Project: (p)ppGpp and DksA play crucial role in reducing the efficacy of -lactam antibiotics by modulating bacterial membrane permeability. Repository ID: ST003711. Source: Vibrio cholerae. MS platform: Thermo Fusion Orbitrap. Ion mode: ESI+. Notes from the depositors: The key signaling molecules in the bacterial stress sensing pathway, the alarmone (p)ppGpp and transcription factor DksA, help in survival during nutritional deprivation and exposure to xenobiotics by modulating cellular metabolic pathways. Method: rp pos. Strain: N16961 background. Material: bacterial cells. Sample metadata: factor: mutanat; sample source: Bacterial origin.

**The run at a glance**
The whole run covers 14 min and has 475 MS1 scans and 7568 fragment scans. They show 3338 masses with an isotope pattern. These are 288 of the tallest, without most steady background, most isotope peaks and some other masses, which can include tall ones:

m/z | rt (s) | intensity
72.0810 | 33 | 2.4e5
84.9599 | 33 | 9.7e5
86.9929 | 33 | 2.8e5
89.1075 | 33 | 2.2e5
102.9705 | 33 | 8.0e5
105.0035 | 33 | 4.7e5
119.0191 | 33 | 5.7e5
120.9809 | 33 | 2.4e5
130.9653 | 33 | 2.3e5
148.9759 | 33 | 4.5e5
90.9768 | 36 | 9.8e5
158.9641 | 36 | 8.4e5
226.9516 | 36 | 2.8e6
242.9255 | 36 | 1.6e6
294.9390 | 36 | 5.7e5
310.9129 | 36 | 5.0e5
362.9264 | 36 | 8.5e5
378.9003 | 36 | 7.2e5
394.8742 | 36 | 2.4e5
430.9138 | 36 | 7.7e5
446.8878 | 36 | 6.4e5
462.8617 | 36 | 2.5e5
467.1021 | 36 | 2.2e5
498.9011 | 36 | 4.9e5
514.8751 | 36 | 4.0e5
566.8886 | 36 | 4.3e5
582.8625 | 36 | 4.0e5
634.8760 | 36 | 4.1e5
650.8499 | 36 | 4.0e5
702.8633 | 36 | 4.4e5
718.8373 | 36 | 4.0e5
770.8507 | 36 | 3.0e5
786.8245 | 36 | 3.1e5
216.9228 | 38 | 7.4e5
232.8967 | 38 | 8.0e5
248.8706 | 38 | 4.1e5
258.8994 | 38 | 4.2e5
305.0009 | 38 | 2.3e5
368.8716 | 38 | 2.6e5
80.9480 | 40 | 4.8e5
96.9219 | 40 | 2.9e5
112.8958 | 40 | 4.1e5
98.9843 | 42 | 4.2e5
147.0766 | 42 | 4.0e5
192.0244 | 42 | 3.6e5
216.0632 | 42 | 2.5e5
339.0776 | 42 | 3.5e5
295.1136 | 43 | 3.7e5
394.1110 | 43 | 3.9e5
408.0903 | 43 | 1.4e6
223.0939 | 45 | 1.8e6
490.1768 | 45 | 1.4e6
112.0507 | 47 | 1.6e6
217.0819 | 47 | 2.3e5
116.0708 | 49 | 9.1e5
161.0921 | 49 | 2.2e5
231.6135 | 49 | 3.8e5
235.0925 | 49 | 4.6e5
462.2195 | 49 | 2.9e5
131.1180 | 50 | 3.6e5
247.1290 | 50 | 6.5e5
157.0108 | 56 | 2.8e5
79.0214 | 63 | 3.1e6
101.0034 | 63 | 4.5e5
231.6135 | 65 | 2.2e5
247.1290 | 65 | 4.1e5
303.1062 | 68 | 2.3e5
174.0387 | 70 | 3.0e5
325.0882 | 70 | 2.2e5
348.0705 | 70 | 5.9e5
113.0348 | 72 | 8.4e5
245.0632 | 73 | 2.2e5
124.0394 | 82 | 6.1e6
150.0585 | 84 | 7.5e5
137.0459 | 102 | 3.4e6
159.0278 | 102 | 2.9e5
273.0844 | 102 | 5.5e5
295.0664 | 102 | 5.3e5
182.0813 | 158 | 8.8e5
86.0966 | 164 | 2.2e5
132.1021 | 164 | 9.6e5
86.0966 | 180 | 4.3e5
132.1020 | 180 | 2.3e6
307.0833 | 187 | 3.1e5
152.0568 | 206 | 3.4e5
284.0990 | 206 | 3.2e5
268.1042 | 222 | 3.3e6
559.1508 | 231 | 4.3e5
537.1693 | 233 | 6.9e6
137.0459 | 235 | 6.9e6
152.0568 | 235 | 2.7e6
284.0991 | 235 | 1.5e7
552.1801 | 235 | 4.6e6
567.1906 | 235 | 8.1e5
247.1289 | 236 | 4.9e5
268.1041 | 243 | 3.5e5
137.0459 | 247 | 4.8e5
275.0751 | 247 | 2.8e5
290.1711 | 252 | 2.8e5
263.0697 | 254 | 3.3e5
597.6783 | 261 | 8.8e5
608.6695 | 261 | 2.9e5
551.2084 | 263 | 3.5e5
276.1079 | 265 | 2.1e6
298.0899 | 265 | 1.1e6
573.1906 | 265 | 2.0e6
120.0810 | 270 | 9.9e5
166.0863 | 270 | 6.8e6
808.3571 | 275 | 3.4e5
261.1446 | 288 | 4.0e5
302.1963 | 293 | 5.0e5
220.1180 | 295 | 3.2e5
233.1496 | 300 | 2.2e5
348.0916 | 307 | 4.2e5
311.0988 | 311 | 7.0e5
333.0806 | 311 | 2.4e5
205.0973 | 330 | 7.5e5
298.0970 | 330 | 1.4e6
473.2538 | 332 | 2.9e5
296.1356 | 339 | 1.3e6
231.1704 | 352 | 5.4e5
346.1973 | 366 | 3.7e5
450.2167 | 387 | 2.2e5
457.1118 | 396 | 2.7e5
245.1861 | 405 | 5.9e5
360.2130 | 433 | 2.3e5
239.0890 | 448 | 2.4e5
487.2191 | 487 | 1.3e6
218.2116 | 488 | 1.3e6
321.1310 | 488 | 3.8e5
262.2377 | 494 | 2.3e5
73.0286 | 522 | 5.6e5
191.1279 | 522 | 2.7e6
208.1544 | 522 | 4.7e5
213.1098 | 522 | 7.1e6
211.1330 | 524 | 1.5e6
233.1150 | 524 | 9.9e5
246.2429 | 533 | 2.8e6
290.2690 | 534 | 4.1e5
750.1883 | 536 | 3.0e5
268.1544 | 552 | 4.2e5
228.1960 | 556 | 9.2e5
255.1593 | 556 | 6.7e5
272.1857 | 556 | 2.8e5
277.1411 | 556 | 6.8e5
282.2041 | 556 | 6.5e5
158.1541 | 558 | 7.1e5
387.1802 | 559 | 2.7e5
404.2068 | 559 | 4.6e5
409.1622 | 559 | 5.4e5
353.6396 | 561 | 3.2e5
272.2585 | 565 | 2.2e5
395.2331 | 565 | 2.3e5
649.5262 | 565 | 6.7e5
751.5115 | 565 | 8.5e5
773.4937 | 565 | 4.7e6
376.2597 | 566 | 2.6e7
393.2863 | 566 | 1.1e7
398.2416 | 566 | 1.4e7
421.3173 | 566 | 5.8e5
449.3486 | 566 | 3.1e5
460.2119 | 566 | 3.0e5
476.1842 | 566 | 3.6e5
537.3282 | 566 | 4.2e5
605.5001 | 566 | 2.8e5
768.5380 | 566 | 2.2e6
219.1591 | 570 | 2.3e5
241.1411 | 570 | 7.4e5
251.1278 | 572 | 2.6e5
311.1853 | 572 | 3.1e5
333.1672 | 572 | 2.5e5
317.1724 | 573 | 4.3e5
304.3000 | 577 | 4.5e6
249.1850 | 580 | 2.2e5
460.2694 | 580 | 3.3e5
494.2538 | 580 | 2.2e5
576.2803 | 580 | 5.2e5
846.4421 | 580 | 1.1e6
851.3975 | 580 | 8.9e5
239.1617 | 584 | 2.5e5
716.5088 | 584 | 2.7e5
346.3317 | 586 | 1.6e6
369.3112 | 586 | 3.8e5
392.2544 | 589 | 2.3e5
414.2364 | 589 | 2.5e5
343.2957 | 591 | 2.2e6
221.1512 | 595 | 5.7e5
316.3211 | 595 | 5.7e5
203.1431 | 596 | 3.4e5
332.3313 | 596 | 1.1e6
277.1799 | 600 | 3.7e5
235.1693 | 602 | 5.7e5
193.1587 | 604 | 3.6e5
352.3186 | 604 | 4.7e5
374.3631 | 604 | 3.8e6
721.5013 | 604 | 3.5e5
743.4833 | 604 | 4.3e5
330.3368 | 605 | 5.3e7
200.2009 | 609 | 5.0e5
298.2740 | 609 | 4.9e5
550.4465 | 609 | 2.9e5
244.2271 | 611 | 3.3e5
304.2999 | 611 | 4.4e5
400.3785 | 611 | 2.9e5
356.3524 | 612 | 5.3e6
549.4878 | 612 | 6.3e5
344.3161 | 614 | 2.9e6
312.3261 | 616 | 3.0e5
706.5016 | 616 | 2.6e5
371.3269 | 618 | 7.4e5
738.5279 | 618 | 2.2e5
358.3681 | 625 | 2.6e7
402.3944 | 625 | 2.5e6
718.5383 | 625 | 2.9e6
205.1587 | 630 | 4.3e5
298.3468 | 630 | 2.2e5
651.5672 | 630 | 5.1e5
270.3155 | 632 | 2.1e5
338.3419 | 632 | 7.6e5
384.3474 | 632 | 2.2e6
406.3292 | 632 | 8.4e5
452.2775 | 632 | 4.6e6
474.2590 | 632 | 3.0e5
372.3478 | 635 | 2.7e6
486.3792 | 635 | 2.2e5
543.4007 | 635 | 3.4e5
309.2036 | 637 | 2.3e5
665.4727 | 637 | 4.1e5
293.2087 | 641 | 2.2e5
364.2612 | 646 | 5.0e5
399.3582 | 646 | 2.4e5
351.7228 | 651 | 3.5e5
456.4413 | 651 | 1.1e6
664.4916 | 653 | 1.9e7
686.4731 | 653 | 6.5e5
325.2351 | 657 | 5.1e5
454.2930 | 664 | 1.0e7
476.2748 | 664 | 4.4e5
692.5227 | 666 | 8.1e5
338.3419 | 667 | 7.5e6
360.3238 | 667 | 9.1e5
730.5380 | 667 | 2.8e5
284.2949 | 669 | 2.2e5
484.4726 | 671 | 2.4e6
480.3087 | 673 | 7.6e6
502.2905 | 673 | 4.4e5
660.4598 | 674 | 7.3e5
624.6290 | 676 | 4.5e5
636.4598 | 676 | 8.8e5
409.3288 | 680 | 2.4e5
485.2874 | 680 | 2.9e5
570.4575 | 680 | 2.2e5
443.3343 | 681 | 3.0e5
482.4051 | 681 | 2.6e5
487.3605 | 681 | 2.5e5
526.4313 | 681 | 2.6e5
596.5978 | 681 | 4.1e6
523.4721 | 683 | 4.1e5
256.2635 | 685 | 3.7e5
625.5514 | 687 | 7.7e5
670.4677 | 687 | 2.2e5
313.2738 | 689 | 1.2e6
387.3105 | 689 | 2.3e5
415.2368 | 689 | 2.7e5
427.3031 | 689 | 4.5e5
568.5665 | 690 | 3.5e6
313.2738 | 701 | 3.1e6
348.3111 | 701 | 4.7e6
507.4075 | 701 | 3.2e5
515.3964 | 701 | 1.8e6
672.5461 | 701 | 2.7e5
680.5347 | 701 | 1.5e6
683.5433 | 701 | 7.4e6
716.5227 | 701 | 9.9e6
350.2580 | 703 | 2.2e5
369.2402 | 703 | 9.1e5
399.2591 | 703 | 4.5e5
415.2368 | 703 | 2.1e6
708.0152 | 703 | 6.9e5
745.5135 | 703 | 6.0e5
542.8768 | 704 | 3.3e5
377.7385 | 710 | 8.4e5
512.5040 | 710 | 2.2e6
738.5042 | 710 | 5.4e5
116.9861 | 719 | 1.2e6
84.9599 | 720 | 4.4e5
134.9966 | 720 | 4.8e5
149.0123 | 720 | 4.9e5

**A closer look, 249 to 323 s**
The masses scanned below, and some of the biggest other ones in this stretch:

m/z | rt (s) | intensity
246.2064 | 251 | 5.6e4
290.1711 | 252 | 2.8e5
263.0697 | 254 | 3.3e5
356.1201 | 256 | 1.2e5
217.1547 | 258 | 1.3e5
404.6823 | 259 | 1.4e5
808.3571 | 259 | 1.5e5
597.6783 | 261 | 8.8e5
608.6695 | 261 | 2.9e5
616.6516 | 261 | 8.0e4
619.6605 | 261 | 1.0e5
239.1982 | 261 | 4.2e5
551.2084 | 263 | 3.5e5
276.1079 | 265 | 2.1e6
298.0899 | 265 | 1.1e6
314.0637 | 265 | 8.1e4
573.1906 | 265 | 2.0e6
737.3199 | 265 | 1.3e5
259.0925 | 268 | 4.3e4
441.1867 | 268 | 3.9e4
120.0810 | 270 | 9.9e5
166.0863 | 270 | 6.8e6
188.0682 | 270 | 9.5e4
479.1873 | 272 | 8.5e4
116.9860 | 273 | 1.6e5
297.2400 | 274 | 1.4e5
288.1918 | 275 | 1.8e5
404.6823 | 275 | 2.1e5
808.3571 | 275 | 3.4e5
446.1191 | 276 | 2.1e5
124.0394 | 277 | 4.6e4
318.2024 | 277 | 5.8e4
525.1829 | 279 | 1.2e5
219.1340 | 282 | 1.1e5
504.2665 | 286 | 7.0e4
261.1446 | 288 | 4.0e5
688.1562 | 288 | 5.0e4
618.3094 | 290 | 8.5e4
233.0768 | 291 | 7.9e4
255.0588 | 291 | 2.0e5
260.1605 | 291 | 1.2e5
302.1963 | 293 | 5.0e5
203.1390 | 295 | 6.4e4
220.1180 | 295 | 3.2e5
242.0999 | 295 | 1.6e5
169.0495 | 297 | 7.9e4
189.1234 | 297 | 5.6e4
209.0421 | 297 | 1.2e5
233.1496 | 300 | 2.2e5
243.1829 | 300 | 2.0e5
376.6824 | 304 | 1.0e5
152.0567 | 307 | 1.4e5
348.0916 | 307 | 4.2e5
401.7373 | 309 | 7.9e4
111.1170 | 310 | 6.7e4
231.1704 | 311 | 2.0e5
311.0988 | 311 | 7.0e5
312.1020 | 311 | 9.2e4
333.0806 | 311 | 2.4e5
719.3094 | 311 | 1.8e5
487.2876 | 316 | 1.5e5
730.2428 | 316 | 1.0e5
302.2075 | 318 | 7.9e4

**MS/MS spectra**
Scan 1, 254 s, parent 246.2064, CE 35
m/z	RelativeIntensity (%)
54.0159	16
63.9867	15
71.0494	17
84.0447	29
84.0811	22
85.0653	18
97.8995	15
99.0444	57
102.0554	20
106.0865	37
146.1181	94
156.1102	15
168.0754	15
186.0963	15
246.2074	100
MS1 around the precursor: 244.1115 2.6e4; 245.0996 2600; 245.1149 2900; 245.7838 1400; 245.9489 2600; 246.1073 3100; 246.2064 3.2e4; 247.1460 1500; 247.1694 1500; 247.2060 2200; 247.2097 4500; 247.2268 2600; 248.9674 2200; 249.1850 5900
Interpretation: The ion is C13H28NO3+. (p = 0.91).
Annotated peaks:
71.0494 = C4H7O+
84.0447 = C4H6NO+
84.0811 = C5H10N+
85.0653 = C5H9O+
99.0444 = C5H7O2+
102.0554 = C4H8NO2+
106.0865 = C4H12NO2+
146.1181 = C7H16NO2+
246.2074 = precursor
Ranked candidates for C13H27NO3 [M+H]+:
CC(C)(O)CON1C(C)(C)CC(O)CC1(C)C, p=0.13
something else, p=0.87

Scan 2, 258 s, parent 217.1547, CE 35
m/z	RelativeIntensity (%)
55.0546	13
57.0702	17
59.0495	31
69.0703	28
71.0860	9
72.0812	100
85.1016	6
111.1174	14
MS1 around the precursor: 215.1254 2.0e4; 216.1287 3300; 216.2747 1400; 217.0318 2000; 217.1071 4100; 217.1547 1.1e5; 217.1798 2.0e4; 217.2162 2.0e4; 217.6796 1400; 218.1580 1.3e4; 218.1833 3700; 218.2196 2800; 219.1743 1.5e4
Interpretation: C10H21N2O3+; most likely C10H20N2O3 as [M+H]+. No structure assigned. (p = 0.96).
Annotated peaks:
55.0546 = C4H7+
57.0702 = C4H9+
59.0495 = C3H7O+
69.0703 = C5H9+
71.0860 = C5H11+
72.0812 = C4H10N+
85.1016 = C6H13+
111.1174 = C8H15+

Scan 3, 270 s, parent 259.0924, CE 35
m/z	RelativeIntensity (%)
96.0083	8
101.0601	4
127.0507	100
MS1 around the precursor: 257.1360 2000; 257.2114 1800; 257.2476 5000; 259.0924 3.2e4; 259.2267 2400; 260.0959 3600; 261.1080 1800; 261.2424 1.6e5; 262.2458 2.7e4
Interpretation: The ion is C10H15N2O6+. (p = 1.00).
Annotated peaks:
96.0083 = C4H2NO2+
101.0601 = C5H9O2+
127.0507 = C5H7N2O2+
Ranked candidates for C10H14N2O6 [M+H]+:
5-Methyluridine, Cc1cn(C2OC(CO)C(O)C2O)c(=O)[nH]c1=O, p=0.07
3-Methyluridine, Cn1c(=O)ccn(C2OC(CO)C(O)C2O)c1=O, p=0.04
something else, p=0.89

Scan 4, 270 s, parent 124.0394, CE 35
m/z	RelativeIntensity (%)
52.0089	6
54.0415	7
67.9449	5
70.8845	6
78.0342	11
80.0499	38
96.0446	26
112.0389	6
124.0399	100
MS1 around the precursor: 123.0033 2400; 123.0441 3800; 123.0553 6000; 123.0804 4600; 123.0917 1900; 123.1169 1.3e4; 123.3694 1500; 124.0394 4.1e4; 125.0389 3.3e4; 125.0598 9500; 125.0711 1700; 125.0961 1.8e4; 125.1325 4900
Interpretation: [M+H]+ of C6H5NO2, probably nicotinic acid, O=C(O)c1cccnc1. (p = 0.72).
Annotated peaks:
78.0342 = C5H4N+ loss of CH2O2
80.0499 = C5H6N+ loss of CO2
96.0446 = C5H6NO+ loss of CO
124.0399 = precursor
Ranked candidates for C6H5NO2 [M+H]+:
nicotinic acid, O=C(O)c1cccnc1, p=0.72
Isonicotinic acid, O=C(O)c1ccncc1, p=0.07
1,4-dihydrofuro[3,4-b]pyrrol-6-one, O=C1OCc2cc[nH]c21, p=0.03
something else, p=0.18

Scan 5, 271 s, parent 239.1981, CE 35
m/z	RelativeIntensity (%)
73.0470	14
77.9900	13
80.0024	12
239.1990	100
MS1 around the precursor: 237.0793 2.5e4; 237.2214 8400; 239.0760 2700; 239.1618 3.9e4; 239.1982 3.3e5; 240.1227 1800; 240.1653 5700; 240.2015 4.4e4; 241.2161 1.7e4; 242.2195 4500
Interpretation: The ion is C13H28NaO2+. Another ion of the same compound would help confirm this.

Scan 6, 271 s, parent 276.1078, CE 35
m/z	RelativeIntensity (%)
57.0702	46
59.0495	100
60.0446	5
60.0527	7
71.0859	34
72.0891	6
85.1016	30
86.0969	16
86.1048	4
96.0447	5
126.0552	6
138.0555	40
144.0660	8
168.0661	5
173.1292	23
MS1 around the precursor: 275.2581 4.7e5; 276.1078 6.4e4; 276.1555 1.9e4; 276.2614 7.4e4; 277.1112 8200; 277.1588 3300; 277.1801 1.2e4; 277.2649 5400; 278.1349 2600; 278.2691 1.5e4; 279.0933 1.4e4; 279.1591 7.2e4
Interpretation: Tentative composition C11H18NO7+. (p = 0.77) The spectrum may be mixed.
Annotated peaks:
57.0702 = C4H9+
59.0495 = C3H7O+
60.0446 = C2H6NO+
71.0859 = C5H11+
85.1016 = C6H13+
86.0969 = C5H12N+
96.0447 = C5H6NO+
126.0552 = C6H8NO2+
138.0555 = C7H8NO2+
144.0660 = C6H10NO3+
168.0661 = C8H10NO3+
Ranked candidates:
CC(O)=NC1C2OCC(O2)C(O)C1OC(C)C(=O)O as [M+H]+, p=0.24
N-Acetylmuramic Acid, CC(=O)NC1C(O)OC(CO)C(O)C1OC(C)C(=O)O as [M+H-H2O]+, p=0.21
C=CC(=O)N(C(C)=O)C1C(O)OC(CO)C(O)C1O as [M+H]+, p=0.04
something else, p=0.51

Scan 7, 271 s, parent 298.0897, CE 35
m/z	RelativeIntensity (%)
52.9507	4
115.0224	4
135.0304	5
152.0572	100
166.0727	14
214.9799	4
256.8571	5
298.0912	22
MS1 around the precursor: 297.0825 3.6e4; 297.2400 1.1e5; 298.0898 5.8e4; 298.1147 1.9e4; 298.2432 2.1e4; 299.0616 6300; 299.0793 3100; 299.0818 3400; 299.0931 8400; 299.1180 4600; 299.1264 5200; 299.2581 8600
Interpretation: Elutes with scan 6, and together they fit one molecule, C11H17NO7, as [M+H]+ there and [M+Na]+ here. That would make the ion C11H17NNaO7+.

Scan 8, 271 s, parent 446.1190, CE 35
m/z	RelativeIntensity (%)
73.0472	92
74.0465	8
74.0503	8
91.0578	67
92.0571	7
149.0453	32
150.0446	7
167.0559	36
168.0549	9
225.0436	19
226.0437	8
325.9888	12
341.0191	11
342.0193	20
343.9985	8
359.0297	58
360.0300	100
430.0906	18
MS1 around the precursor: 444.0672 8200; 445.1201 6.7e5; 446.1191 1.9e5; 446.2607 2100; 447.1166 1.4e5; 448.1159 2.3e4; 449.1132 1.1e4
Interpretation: Likely siloxane background ion. (p = 0.95)

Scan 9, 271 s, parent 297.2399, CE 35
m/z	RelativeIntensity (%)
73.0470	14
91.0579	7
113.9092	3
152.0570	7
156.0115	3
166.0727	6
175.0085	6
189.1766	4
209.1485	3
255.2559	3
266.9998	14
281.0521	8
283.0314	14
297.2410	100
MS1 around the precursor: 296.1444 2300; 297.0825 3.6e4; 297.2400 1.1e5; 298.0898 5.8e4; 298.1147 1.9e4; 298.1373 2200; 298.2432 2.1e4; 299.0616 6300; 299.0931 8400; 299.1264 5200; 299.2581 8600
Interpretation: The ion is C16H34NaO3+. Another ion of the same compound would help confirm this.

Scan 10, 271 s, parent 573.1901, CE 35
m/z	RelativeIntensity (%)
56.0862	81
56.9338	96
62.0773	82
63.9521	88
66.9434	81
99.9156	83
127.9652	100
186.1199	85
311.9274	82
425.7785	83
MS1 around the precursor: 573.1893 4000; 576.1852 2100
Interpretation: Elutes with scan 6, and the two masses fit one molecule, C11H17NO7, as [M+H]+ there and [2M+Na]+ here. The ion is then C22H34N2NaO14+.

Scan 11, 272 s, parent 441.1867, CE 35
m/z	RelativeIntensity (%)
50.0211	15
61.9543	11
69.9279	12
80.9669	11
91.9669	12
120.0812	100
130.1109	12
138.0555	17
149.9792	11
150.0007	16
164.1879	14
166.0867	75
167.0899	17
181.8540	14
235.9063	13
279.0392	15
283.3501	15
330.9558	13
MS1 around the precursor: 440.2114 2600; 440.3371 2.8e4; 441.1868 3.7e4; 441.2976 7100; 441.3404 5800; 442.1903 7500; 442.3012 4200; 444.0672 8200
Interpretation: C20H29N2O9+; most likely C20H28N2O9 as [M+H]+. No structure assigned. A better scan would help confirm this. (p = 0.93).
Annotated peaks:
120.0812 = C8H10N+
138.0555 = C7H8NO2+
166.0867 = C9H12NO2+
279.0392 = C12H9NO7+•

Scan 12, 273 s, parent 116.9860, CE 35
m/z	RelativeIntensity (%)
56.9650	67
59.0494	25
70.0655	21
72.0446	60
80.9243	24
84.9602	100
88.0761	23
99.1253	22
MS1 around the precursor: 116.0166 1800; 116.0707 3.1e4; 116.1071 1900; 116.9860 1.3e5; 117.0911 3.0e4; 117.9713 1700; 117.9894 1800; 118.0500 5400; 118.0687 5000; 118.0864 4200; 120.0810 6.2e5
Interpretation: Likely inorganic or metal-containing ion. A better scan would help confirm this. (p = 0.78)

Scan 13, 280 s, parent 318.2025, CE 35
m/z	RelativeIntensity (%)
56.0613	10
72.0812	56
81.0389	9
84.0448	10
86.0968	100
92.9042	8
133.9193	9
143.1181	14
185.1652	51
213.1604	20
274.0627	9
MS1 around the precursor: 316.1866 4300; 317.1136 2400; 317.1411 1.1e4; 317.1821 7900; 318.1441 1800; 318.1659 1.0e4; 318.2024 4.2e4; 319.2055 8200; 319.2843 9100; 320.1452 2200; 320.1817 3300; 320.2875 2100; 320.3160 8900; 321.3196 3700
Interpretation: C14H28N3O5+; most likely C14H27N3O5 as [M+H]+. No structure assigned. (p = 0.97).
Annotated peaks:
72.0812 = C4H10N+
84.0448 = C4H6NO+
86.0968 = C5H12N+
143.1181 = C7H15N2O+
185.1652 = C10H21N2O+
213.1604 = C11H21N2O2+
Ranked candidates for C14H27N3O5 [M+H]+:
Val-Ile-Ser, CCC(C)C(NC(=O)C(N)C(C)C)C(=O)NC(CO)C(=O)O, p=0.13
Val-Leu-Ser, CC(C)CC(NC(=O)C(N)C(C)C)C(=O)NC(CO)C(=O)O, p=0.06
Ile-Val-Ser, CCC(C)C(N)C(=O)NC(C(=O)NC(CO)C(=O)O)C(C)C, p=0.06
Leu-Val-Ser, CC(C)CC(N)C(=O)NC(C(=O)NC(CO)C(=O)O)C(C)C, p=0.03
something else, p=0.72

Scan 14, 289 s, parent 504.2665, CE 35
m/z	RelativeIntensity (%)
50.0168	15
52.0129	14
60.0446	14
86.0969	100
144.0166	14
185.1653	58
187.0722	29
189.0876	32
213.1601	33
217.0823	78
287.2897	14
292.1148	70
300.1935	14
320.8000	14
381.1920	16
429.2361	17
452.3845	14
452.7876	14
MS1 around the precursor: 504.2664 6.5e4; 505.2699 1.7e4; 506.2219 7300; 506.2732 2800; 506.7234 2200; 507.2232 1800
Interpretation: C21H38N5O9+; most likely C21H37N5O9 as [M+H]+. No structure assigned. (p = 0.95).
Annotated peaks:
60.0446 = C2H6NO+
86.0969 = C5H12N+
185.1653 = C10H21N2O+
187.0722 = C7H11N2O4+
189.0876 = C7H13N2O4+
213.1601 = C11H21N2O2+
217.0823 = C8H13N2O5+
292.1148 = C10H18N3O7+
300.1935 = C14H26N3O4+
429.2361 = C19H33N4O7+ loss of C2H5NO2

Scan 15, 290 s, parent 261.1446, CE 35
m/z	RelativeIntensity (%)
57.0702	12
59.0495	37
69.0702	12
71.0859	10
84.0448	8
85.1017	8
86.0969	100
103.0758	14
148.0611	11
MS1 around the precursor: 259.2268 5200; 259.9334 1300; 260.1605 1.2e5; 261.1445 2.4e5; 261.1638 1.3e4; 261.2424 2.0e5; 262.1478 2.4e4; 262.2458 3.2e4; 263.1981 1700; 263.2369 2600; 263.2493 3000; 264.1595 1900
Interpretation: The ion is C11H21N2O5+. (p = 1.00).
Annotated peaks:
57.0702 = C4H9+
59.0495 = C3H7O+
69.0702 = C5H9+
71.0859 = C5H11+
84.0448 = C4H6NO+
85.1017 = C6H13+
86.0969 = C5H12N+
103.0758 = C5H11O2+
148.0611 = C5H10NO4+

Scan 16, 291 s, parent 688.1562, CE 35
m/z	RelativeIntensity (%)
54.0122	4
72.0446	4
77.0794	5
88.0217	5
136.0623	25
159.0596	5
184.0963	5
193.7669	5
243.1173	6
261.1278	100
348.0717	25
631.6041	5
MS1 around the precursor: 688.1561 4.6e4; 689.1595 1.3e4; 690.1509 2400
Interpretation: 3'-Dephosphocoenzyme A, CC(C)(COP(=O)(O)OP(=O)(O)OCC1OC(n2cnc3c(N)ncnc32)C(O)C1O)C(O)C(=O)NCCC(=O)NCCS; C21H35N7O13P2S, [M+H]+. No standard was run. (p = 0.97). Class: Purine nucleotides.
Annotated peaks:
72.0446 = C3H6NO+
88.0217 = C3H6NS+
136.0623 = C5H6N5+ protonated adenine
159.0596 = C6H11N2OS+
Ranked candidates for C21H35N7O13P2S [M+H]+:
3'-Dephosphocoenzyme A, CC(C)(COP(=O)(O)OP(=O)(O)OCC1OC(n2cnc3c(N)ncnc32)C(O)C1O)C(O)C(=O)NCCC(=O)NCCS, p=0.97
something else, p=0.03

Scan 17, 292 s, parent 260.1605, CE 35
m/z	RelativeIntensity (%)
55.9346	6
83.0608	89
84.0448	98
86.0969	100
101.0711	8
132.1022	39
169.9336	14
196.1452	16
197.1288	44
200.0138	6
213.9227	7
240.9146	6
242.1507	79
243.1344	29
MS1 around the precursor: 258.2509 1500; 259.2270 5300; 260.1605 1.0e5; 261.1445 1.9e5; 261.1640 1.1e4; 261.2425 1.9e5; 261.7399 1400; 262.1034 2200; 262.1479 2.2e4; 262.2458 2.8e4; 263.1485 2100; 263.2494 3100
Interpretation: C11H22N3O4+; most likely C11H21N3O4 as [M+H]+. No structure assigned. (p = 0.96). Class: Carboxylic acids and derivatives.
Annotated peaks:
83.0608 = C4H7N2+
84.0448 = C4H6NO+
86.0969 = C5H12N+
101.0711 = C4H9N2O+
132.1022 = C6H14NO2+
196.1452 = C10H18N3O+ loss of CH2O2 + H2O
197.1288 = C10H17N2O2+ loss of CH5NO2
242.1507 = C11H20N3O3+ loss of H2O
243.1344 = C11H19N2O4+ loss of NH3
Ranked candidates for C11H21N3O4 [M+H]+:
Gln-Ile, CCC(C)C(NC(=O)C(N)CCC(N)=O)C(=O)O, p=0.10
Gln-Leu, CC(C)CC(NC(=O)C(N)CCC(N)=O)C(=O)O, p=0.06
something else, p=0.84

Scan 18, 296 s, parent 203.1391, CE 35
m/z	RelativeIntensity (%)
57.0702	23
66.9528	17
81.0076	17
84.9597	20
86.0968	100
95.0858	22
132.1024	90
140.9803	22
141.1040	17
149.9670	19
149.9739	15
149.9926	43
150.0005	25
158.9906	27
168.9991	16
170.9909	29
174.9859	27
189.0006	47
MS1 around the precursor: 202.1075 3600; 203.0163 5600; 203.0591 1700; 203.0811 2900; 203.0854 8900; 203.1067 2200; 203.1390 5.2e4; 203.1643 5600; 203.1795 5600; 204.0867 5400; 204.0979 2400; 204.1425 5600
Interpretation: Tentative composition C9H19N2O3+. Some main peaks are unassigned, so the spectrum may be mixed.

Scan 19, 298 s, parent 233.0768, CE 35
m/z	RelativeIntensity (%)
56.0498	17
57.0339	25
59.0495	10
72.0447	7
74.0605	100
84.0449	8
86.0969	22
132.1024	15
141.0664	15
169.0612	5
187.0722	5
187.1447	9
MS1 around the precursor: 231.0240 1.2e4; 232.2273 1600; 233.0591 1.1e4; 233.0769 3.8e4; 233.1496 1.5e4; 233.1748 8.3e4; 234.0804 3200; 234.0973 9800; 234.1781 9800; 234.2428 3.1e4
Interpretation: The ion is C8H13N2O6+. (p = 0.97).
Annotated peaks:
56.0498 = C3H6N+
57.0339 = C3H5O+
59.0495 = C3H7O+
72.0447 = C3H6NO+
74.0605 = C3H8NO+
84.0449 = C4H6NO+
86.0969 = C5H12N+
141.0664 = C6H9N2O2+ loss of C2H4O4
169.0612 = C7H9N2O3+ loss of CH2O2 + H2O
187.0722 = C7H11N2O4+ loss of CH2O2
Ranked candidates for C8H12N2O6 [M+H]+:
CC(NC(=O)C(=O)NC(C)C(=O)O)C(=O)O, p=0.18
something else, p=0.82

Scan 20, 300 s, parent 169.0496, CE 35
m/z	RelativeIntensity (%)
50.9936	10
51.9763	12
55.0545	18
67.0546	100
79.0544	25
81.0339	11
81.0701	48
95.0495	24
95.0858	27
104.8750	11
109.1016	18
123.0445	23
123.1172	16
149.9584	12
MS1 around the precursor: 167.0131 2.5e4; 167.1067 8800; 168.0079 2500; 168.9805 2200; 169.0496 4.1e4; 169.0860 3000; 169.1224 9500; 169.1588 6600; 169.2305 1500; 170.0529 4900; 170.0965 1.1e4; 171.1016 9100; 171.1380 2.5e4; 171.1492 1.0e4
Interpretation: The ion is C8H9O4+. (p = 0.99).
Annotated peaks:
55.0545 = C4H7+
67.0546 = C5H7+
79.0544 = C6H7+ loss of C2H2O4
81.0339 = C5H5O+ loss of C3H4O3
81.0701 = C6H9+ loss of C2O4
95.0495 = C6H7O+ loss of C2H2O3
123.0445 = C7H7O2+ loss of CH2O2

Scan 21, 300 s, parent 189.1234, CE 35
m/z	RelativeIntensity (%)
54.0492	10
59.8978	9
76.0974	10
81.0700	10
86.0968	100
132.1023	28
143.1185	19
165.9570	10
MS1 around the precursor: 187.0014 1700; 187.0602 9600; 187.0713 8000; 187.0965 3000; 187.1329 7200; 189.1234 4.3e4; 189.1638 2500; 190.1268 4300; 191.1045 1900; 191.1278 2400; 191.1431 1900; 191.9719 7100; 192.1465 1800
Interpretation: C8H17N2O3+; most likely C8H16N2O3 as [M+H]+. No structure assigned. (p = 0.94).
Annotated peaks:
81.0700 = C6H9+
86.0968 = C5H12N+
132.1023 = C6H14NO2+ loss of C2H3NO
143.1185 = C7H15N2O+ loss of CH2O2
Ranked candidates for C8H16N2O3 [M+H]+:
Gly-Ile, CCC(C)C(NC(=O)CN)C(=O)O, p=0.15
Gly-Leu, CC(C)CC(NC(=O)CN)C(=O)O, p=0.12
something else, p=0.73

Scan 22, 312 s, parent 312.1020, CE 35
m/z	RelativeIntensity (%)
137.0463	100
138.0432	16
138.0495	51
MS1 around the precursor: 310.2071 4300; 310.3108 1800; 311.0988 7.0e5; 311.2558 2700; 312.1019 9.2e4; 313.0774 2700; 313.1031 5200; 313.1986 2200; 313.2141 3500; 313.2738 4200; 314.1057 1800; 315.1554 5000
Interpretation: C12H15N4O6+; most likely C12H14N4O6 as [M+H]+. No structure assigned. (p = 0.93) Class: Purine nucleosides. The selected precursor is its M+1 isotope peak.

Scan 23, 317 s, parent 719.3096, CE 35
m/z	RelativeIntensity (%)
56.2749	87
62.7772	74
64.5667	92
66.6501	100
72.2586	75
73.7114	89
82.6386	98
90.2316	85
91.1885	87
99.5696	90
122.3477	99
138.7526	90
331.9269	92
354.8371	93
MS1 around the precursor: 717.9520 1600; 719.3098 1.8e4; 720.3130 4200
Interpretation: Tentative composition C29H47N6O15+. A better scan would help confirm this. Some main peaks are unassigned, so the spectrum may be mixed.

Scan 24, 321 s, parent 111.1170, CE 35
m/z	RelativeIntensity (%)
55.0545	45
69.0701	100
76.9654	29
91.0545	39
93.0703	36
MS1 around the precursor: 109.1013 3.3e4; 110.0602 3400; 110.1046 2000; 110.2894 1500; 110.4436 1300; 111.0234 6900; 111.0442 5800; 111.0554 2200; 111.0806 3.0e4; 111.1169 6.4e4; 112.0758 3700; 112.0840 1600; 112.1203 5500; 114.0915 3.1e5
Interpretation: The ion is C8H15+. (p = 1.00).
Annotated peaks:
55.0545 = C4H7+ loss of C4H8
69.0701 = C5H9+ loss of C3H6

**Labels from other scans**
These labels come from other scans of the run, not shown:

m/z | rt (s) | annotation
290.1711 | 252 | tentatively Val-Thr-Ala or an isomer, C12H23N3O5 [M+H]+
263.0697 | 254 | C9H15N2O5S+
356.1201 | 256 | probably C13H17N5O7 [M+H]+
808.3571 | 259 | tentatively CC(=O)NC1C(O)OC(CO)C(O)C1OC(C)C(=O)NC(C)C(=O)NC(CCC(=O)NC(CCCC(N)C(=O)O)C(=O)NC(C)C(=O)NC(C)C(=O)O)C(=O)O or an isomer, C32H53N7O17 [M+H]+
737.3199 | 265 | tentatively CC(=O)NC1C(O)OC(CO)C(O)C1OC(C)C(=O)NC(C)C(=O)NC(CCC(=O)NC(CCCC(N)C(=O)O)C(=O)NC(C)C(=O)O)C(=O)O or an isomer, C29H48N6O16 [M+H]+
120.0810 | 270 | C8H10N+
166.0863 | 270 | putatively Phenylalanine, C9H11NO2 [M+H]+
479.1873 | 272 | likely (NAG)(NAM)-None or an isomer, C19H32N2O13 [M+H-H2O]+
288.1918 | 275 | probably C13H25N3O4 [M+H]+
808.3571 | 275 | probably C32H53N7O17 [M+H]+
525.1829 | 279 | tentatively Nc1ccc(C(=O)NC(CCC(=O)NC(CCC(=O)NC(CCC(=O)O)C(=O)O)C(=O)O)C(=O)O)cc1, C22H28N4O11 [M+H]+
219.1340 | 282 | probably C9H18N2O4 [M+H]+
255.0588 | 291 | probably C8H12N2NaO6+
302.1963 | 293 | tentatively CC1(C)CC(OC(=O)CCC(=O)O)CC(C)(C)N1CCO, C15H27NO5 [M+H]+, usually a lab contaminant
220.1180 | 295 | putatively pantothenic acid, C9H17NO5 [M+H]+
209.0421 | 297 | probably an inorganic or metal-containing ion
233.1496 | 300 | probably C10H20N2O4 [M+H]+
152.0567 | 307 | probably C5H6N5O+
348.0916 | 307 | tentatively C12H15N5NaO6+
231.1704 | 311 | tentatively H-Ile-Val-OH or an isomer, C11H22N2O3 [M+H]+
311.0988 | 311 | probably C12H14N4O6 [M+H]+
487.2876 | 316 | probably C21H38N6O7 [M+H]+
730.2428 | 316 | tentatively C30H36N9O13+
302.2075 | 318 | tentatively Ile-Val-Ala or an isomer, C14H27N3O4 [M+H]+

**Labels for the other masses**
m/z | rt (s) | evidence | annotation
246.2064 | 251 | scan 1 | C13H28NO3+
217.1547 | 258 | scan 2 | probably C10H20N2O3 [M+H]+
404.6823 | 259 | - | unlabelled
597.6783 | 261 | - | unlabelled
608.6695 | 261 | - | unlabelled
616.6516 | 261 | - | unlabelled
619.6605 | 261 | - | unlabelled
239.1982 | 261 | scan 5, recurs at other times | probably C13H28NaO2+ (perhaps background, or a peak's tail)
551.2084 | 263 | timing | probably [2M+H]+ of the molecule that gives 276.1079 (tentatively C11H17NO7)
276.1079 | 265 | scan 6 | tentatively C11H18NO7+ (the spectrum may be mixed), which with 298.0899, 314.0637, 551.2084 and 573.1906 fits [M+H]+ of C11H17NO7
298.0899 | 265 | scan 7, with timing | probably [M+Na]+ of the molecule that gives 276.1079 (tentatively C11H17NO7)
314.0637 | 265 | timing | probably [M+K]+ of the molecule that gives 276.1079 (tentatively C11H17NO7)
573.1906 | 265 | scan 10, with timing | probably [2M+Na]+ of the molecule that gives 276.1079 (tentatively C11H17NO7)
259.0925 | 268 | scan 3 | C10H15N2O6+
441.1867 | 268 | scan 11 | probably C20H28N2O9 [M+H]+
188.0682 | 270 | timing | probably [M+Na]+ of the molecule that gives 166.0863 (putatively Phenylalanine)
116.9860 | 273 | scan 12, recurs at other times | probably an inorganic or metal-containing ion (perhaps background, or a peak's tail)
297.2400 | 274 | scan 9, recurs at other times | probably C16H34NaO3+ (perhaps background, or a peak's tail)
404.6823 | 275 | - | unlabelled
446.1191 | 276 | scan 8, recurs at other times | probably a siloxane background ion (perhaps background, or a peak's tail)
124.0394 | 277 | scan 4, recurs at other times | likely nicotinic acid, C6H5NO2 [M+H]+ (perhaps background, or a peak's tail)
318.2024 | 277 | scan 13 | probably C14H27N3O5 [M+H]+
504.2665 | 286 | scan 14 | probably C21H37N5O9 [M+H]+
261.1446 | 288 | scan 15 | C11H21N2O5+
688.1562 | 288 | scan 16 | 3'-Dephosphocoenzyme A, C21H35N7O13P2S [M+H]+
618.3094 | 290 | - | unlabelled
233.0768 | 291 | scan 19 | C8H13N2O6+
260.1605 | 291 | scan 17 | probably C11H21N3O4 [M+H]+
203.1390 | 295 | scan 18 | tentatively C9H19N2O3+ (the spectrum may be mixed)
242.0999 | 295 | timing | probably [M+Na]+ of the molecule that gives 220.1180 (putatively pantothenic acid)
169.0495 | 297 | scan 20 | C8H9O4+
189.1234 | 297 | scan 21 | probably C8H16N2O3 [M+H]+
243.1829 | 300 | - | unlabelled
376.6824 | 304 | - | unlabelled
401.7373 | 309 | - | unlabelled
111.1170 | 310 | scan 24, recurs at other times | C8H15+ (perhaps background, or a peak's tail)
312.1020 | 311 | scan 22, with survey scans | probably an isotope peak of 311.0988
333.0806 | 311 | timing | probably [M+Na]+ of the molecule that gives 311.0988 (C12H14N4O6)
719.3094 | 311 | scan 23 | tentatively C29H47N6O15+ (the spectrum may be mixed)

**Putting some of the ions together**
- At 265 s, 5 masses probably come from one molecule, C11H17NO7: 276.1079 [M+H]+, 298.0899 [M+Na]+, 314.0637 [M+K]+, 551.2084 [2M+H]+ and 573.1906 [2M+Na]+.
- At 270 s, 2 masses probably come from one molecule, putatively Phenylalanine (C9H11NO2): 166.0863 [M+H]+ and 188.0682 [M+Na]+.
- At 295 s, 2 masses probably come from one molecule, putatively pantothenic acid (C9H17NO5): 220.1180 [M+H]+ and 242.0999 [M+Na]+.
- At 311 s, 2 masses probably come from one molecule, C12H14N4O6: 311.0988 [M+H]+ and 333.0806 [M+Na]+.